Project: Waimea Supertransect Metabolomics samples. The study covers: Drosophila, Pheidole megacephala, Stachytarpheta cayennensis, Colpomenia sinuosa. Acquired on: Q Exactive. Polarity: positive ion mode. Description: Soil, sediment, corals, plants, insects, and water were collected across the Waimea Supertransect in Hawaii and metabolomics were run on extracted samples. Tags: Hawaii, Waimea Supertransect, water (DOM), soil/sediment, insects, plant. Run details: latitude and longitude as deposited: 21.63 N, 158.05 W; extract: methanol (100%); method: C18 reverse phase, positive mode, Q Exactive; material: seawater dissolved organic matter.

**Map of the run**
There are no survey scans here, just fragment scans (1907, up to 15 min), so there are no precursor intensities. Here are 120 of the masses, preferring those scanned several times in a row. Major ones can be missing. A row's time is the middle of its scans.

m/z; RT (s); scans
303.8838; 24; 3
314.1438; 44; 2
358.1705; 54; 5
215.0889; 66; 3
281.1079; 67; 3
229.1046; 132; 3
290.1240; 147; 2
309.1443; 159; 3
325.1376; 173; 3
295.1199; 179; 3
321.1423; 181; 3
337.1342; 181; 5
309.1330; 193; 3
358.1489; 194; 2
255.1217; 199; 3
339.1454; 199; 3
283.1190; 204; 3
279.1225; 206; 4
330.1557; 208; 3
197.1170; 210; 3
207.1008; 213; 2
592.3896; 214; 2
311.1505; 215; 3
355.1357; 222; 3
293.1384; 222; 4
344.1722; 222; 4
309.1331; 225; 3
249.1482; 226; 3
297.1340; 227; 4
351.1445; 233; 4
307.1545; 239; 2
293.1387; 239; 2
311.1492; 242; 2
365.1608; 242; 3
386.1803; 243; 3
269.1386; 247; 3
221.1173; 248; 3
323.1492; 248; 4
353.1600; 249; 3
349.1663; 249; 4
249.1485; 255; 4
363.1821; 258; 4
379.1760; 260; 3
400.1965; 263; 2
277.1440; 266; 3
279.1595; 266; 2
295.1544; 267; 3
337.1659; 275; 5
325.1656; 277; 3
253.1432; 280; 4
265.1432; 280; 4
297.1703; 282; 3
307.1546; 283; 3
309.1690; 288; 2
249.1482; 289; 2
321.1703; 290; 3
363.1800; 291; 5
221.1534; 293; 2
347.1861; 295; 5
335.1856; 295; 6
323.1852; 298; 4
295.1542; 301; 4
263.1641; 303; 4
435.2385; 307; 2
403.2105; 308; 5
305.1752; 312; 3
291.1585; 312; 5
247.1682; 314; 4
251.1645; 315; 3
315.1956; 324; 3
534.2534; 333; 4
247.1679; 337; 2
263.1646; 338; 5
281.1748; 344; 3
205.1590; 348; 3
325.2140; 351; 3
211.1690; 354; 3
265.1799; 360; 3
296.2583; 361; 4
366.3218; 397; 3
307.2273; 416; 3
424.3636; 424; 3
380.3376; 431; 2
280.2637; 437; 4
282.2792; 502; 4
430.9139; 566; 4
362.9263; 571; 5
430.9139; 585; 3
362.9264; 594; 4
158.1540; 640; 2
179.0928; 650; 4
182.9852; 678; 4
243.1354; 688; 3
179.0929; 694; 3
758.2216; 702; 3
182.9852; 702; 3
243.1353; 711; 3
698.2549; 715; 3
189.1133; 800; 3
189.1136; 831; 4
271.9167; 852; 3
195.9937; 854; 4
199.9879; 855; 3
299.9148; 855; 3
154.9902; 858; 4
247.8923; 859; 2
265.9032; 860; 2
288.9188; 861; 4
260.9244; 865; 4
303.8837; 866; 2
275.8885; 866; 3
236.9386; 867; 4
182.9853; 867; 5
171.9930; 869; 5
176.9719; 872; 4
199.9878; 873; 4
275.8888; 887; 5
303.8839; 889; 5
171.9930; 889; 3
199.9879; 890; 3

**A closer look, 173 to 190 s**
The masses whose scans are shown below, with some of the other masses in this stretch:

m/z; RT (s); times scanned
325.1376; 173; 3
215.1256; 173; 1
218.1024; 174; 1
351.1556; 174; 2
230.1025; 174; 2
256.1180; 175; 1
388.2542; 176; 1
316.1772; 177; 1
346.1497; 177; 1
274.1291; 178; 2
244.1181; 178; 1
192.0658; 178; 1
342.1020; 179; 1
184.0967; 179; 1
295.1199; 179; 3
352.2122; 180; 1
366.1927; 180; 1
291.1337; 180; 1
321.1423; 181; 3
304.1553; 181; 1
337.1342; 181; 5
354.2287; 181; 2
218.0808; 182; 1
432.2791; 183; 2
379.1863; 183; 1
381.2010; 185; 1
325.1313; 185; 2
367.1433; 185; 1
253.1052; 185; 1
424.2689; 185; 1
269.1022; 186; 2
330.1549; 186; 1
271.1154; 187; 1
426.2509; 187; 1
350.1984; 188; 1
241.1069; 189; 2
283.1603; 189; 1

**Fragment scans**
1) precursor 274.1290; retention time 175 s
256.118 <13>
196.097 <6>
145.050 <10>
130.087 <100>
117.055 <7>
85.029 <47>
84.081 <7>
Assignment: Ion formula probably C12H20NO6+. (p = 0.82).
Fragment ions:
84.081: C5H10N+
85.029: C4H5O2+
117.055: C5H9O3+
130.087: C6H12NO2+
145.050: C6H9O4+
196.097: C10H14NO3+ loss of C2H6O3
256.118: C12H18NO5+ loss of H2O

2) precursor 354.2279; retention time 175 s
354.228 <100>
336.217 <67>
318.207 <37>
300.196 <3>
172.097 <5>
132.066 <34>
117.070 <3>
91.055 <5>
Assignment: C19H32NO5+; most likely C19H31NO5 as [M+H]+. No structure assigned. (p = 1.00). Class: Benzene and substituted derivatives.
Fragment ions:
91.055: C7H7+
117.070: C9H9+
132.066: C5H10NO3+
172.097: C8H14NO3+
300.196: C19H26NO2+ loss of 3 H2O
318.207: C19H28NO3+ loss of 2 H2O
336.217: C19H30NO4+ loss of H2O
354.228: precursor

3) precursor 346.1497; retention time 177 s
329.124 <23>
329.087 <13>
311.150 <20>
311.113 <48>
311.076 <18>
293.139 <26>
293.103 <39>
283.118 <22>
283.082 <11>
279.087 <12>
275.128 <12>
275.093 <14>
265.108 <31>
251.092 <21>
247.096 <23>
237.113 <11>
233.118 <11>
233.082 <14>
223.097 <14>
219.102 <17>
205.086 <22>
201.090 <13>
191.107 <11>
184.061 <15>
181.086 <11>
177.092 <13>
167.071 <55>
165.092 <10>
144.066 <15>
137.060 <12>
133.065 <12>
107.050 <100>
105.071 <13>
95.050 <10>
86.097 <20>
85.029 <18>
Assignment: Composition C15H24NO8+; not identified further. (p = 0.98).
Fragment ions:
85.029: C4H5O2+
95.050: C6H7O+
105.071: C8H9+
107.050: C7H7O+
133.065: C9H9O+
137.060: C8H9O2+
165.092: C10H13O2+
167.071: C9H11O3+
177.092: C11H13O2+
181.086: C10H13O3+
184.061: C8H10NO4+
191.107: C12H15O2+
205.086: C12H13O3+
223.097: C12H15O4+
233.082: C13H13O4+
233.118: C14H17O3+
237.113: C13H17O4+
251.092: C13H15O5+
265.108: C14H17O5+
275.093: C15H15O5+
279.087: C14H15O6+
283.082: C13H15O7+
293.103: C15H17O6+ loss of 2 H2O + NH3
311.113: C15H19O7+ loss of H2O + NH3
329.124: C15H21O8+ loss of NH3

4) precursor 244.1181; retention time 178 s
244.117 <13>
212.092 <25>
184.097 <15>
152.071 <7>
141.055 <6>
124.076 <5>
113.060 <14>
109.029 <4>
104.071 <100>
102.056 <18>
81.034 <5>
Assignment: Composition C11H18NO5+; not identified further. (p = 0.99).
Fragment ions:
81.034: C5H5O+
102.056: C4H8NO2+
104.071: C4H10NO2+
109.029: C6H5O2+
113.060: C6H9O2+
124.076: C7H10NO+
141.055: C7H9O3+
152.071: C8H10NO2+ loss of C3H8O3
184.097: C9H14NO3+ loss of C2H4O2
212.092: C10H14NO4+ loss of CH4O
244.117: precursor

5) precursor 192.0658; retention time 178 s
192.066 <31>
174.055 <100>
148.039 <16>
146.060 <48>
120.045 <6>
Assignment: Composition C10H10NO3+; not identified further. (p = 1.00).
Fragment ions:
120.045: C7H6NO+ loss of C3H4O2
146.060: C9H8NO+ loss of CH2O2
148.039: C8H6NO2+ loss of C2H4O
174.055: C10H8NO2+ loss of H2O
192.066: precursor

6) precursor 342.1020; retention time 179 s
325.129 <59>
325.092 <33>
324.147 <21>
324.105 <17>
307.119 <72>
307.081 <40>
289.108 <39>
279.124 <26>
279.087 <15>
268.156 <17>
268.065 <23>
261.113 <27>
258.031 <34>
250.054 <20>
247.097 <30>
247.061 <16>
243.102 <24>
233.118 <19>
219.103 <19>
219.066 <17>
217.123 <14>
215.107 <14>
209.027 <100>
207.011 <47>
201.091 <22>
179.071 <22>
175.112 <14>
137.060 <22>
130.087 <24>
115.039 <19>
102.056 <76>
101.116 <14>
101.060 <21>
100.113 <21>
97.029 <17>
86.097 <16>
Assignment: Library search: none. No confident formula. By mass alone: 130.087 C6H12NO2+, 115.039 C5H7O3+, 102.056 C4H8NO2+, 101.060 C5H9O2+, 100.113 C6H14N+, 97.029 C5H5O2+, 86.097 C5H12N+. Often a marker: 86.097 (leucine or isoleucine immonium); isomers are possible.

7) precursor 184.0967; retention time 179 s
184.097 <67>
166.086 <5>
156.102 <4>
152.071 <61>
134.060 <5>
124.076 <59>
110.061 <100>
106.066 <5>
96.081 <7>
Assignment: Composition C9H14NO3+; not identified further. (p = 1.00).
Fragment ions:
96.081: C6H10N+ loss of C3H4O3
106.066: C7H8N+ loss of C2H6O3
110.061: C6H8NO+ loss of C3H6O2
124.076: C7H10NO+ loss of C2H4O2
134.060: C8H8NO+
152.071: C8H10NO2+ loss of CH4O
156.102: C8H14NO2+ loss of CO
166.086: C9H12NO2+ loss of H2O
184.097: precursor

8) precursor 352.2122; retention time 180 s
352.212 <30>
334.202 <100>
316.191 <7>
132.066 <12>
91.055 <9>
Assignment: C19H30NO5+; most likely C19H29NO5 as [M+H]+. No structure assigned. (p = 0.96).
Fragment ions:
91.055: C7H7+
132.066: C5H10NO3+
316.191: C19H26NO3+ loss of 2 H2O
334.202: C19H28NO4+ loss of H2O
352.212: precursor

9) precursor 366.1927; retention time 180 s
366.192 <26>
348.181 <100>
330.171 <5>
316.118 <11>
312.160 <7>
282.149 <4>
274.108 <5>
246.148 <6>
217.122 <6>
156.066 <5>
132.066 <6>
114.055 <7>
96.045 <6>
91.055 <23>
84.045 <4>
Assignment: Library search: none. Ranked ion formulas (unconfirmed): C19H28NO6+, score 0.76. Top candidate: [M+H]+ of C19H27NO6. Under C19H28NO6+: fragment formulas: 348.181 C19H26NO5+, 330.171 C19H24NO4+, 312.160 C19H22NO3+, 282.149 C18H20NO2+, 217.122 C14H17O2+, 156.066 C7H10NO3+, 132.066 C5H10NO3+, 114.055 C5H8NO2+, 96.045 C5H6NO+, 91.055 C7H7+, 84.045 C4H6NO+.

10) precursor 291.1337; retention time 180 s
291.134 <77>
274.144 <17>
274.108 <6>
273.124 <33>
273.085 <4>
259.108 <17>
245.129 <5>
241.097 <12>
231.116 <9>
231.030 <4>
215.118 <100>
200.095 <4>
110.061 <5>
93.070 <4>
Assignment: Ion formula probably C15H19N2O4+. (p = 0.51).
Fragment ions:
93.070: C7H9+
110.061: C6H8NO+
215.118: C13H15N2O+ loss of C2H4O3
245.129: C14H17N2O2+ loss of CH2O2
259.108: C14H15N2O3+ loss of CH4O
273.124: C15H17N2O3+ loss of H2O
274.108: C15H16NO4+ loss of NH3
291.134: precursor

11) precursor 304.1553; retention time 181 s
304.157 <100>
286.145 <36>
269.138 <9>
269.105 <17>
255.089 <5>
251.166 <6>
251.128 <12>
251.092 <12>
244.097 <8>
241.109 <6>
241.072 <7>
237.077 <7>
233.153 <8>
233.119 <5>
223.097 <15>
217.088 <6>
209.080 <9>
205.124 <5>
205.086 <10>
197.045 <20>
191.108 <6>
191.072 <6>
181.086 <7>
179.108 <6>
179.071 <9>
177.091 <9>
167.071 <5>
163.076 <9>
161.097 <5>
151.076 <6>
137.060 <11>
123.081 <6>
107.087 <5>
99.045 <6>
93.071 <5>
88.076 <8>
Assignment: Ion formula probably C17H22NO4+. (p = 0.69).
Fragment ions:
88.076: C4H10NO+
93.071: C7H9+
99.045: C5H7O2+
107.087: C8H11+
123.081: C8H11O+
137.060: C8H9O2+
151.076: C9H11O2+
161.097: C11H13O+
163.076: C10H11O2+
167.071: C9H11O3+
179.071: C10H11O3+
179.108: C11H15O2+
181.086: C10H13O3+
191.072: C11H11O3+
191.108: C12H15O2+
205.086: C12H13O3+ loss of C5H9NO
205.124: C13H17O2+ loss of C4H5NO2
223.097: C12H15O4+ loss of C5H7N
233.119: C14H17O3+ loss of C3H5NO
251.128: C14H19O4+ loss of C3H3N
286.145: C17H20NO3+ loss of H2O
304.157: precursor
Candidates for C17H21NO4 [M+H]+, with the chance of each:
Hydromorphinol, CN1CCC23c4c5ccc(O)c4OC2C(O)CCC3(O)C1C5 0.10
something else 0.90

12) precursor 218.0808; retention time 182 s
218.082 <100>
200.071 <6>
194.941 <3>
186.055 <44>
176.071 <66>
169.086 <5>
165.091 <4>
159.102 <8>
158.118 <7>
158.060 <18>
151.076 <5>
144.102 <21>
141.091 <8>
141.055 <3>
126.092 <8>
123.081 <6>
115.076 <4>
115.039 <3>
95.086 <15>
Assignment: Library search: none. No confident formula. Losses from the precursor: CH4O to 186.055, C2H2O to 176.071, C2H4O2 to 158.060. By mass alone: 126.092 C7H12NO+, 123.081 C8H11O+, 115.076 C6H11O2+, 95.086 C7H11+.

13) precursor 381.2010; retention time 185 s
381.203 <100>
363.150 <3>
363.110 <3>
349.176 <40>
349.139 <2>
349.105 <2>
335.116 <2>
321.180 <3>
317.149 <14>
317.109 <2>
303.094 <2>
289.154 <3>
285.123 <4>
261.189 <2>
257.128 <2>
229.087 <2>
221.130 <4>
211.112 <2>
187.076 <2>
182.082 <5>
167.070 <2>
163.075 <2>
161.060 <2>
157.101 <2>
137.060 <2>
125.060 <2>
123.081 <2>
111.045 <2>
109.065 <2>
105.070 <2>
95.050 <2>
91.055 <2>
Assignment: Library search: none. No confident formula. Losses from the precursor: CH4O to 349.176. By mass alone: 105.070 C8H9+, 95.050 C6H7O+.

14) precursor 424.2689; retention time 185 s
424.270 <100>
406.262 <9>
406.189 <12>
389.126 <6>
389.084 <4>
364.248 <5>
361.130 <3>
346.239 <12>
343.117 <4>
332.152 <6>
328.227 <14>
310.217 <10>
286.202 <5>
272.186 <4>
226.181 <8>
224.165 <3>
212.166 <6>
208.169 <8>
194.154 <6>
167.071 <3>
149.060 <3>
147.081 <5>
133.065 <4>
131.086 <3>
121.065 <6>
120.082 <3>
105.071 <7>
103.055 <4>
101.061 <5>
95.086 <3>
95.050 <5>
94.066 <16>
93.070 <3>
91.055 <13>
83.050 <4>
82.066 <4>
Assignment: Composition C23H38NO6+; not identified further. (p = 1.00).
Fragment ions:
82.066: C5H8N+
83.050: C5H7O+
91.055: C7H7+
93.070: C7H9+
94.066: C6H8N+
95.050: C6H7O+
95.086: C7H11+
101.061: C5H9O2+
103.055: C8H7+
105.071: C8H9+
120.082: C8H10N+
121.065: C8H9O+
131.086: C10H11+
133.065: C9H9O+
147.081: C10H11O+
149.060: C9H9O2+
167.071: C9H11O3+
194.154: C12H20NO+
212.166: C12H22NO2+
224.165: C13H22NO2+
226.181: C13H24NO2+
272.186: C14H26NO4+
286.202: C15H28NO4+
310.217: C18H30O4+•
328.227: C21H30NO2+
346.239: C21H32NO3+ loss of C2H6O3
364.248: C21H34NO4+ loss of C2H4O2
406.262: C23H36NO5+ loss of H2O
424.270: precursor

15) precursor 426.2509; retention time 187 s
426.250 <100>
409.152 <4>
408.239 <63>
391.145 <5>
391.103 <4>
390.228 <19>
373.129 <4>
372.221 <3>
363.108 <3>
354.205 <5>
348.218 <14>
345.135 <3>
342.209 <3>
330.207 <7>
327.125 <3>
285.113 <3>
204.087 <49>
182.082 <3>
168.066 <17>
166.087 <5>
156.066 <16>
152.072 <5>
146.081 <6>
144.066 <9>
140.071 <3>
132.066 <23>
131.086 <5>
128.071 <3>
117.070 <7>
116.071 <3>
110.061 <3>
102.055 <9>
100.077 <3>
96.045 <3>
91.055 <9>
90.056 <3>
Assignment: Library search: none. No confident formula. By mass alone: 152.072 C8H10NO2+, 146.081 C6H12NO3+, 144.066 C6H10NO3+, 132.066 C5H10NO3+, 131.086 C10H11+, 128.071 C6H10NO2+, 117.070 C9H9+, 102.055 C4H8NO2+, 96.045 C5H6NO+, 91.055 C7H7+.

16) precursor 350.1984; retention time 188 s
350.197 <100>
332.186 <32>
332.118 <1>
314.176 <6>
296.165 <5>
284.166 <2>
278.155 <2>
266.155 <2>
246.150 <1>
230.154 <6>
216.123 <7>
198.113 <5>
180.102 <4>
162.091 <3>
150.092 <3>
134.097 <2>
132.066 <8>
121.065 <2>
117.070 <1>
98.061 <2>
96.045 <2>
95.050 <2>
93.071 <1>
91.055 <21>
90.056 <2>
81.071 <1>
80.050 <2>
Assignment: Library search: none. No confident formula. By mass alone: 132.066 C5H10NO3+, 96.045 C5H6NO+, 95.050 C6H7O+, 91.055 C7H7+, 80.050 C5H6N+. Often a marker: 91.055 (benzyl or tropylium); isomers are possible.

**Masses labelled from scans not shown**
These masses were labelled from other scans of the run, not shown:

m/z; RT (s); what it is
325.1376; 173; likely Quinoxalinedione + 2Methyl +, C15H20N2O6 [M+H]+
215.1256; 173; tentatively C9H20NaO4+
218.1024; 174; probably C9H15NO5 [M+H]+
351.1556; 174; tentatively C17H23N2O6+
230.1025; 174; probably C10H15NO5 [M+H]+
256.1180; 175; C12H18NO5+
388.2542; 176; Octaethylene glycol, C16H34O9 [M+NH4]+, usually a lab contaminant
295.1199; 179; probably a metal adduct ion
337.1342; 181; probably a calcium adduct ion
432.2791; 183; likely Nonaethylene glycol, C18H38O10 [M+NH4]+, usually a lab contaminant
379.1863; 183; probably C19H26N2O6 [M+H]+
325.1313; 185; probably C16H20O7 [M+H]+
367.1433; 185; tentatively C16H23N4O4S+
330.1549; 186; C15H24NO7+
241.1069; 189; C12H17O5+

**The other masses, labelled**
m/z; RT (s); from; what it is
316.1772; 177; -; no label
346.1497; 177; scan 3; C15H24NO8+
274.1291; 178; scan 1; tentatively C12H20NO6+
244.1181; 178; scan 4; C11H18NO5+
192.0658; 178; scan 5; C10H10NO3+
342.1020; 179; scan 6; no label
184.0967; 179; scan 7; C9H14NO3+
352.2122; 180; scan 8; probably C19H29NO5 [M+H]+
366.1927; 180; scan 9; no label
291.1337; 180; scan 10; tentatively C15H19N2O4+
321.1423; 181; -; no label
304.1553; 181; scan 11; tentatively C17H22NO4+
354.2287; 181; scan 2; probably C19H31NO5 [M+H]+
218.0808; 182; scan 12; no label
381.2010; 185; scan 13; no label
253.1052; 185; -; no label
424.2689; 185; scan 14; C23H38NO6+
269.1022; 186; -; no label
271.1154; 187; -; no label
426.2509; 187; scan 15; no label
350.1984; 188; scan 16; no label
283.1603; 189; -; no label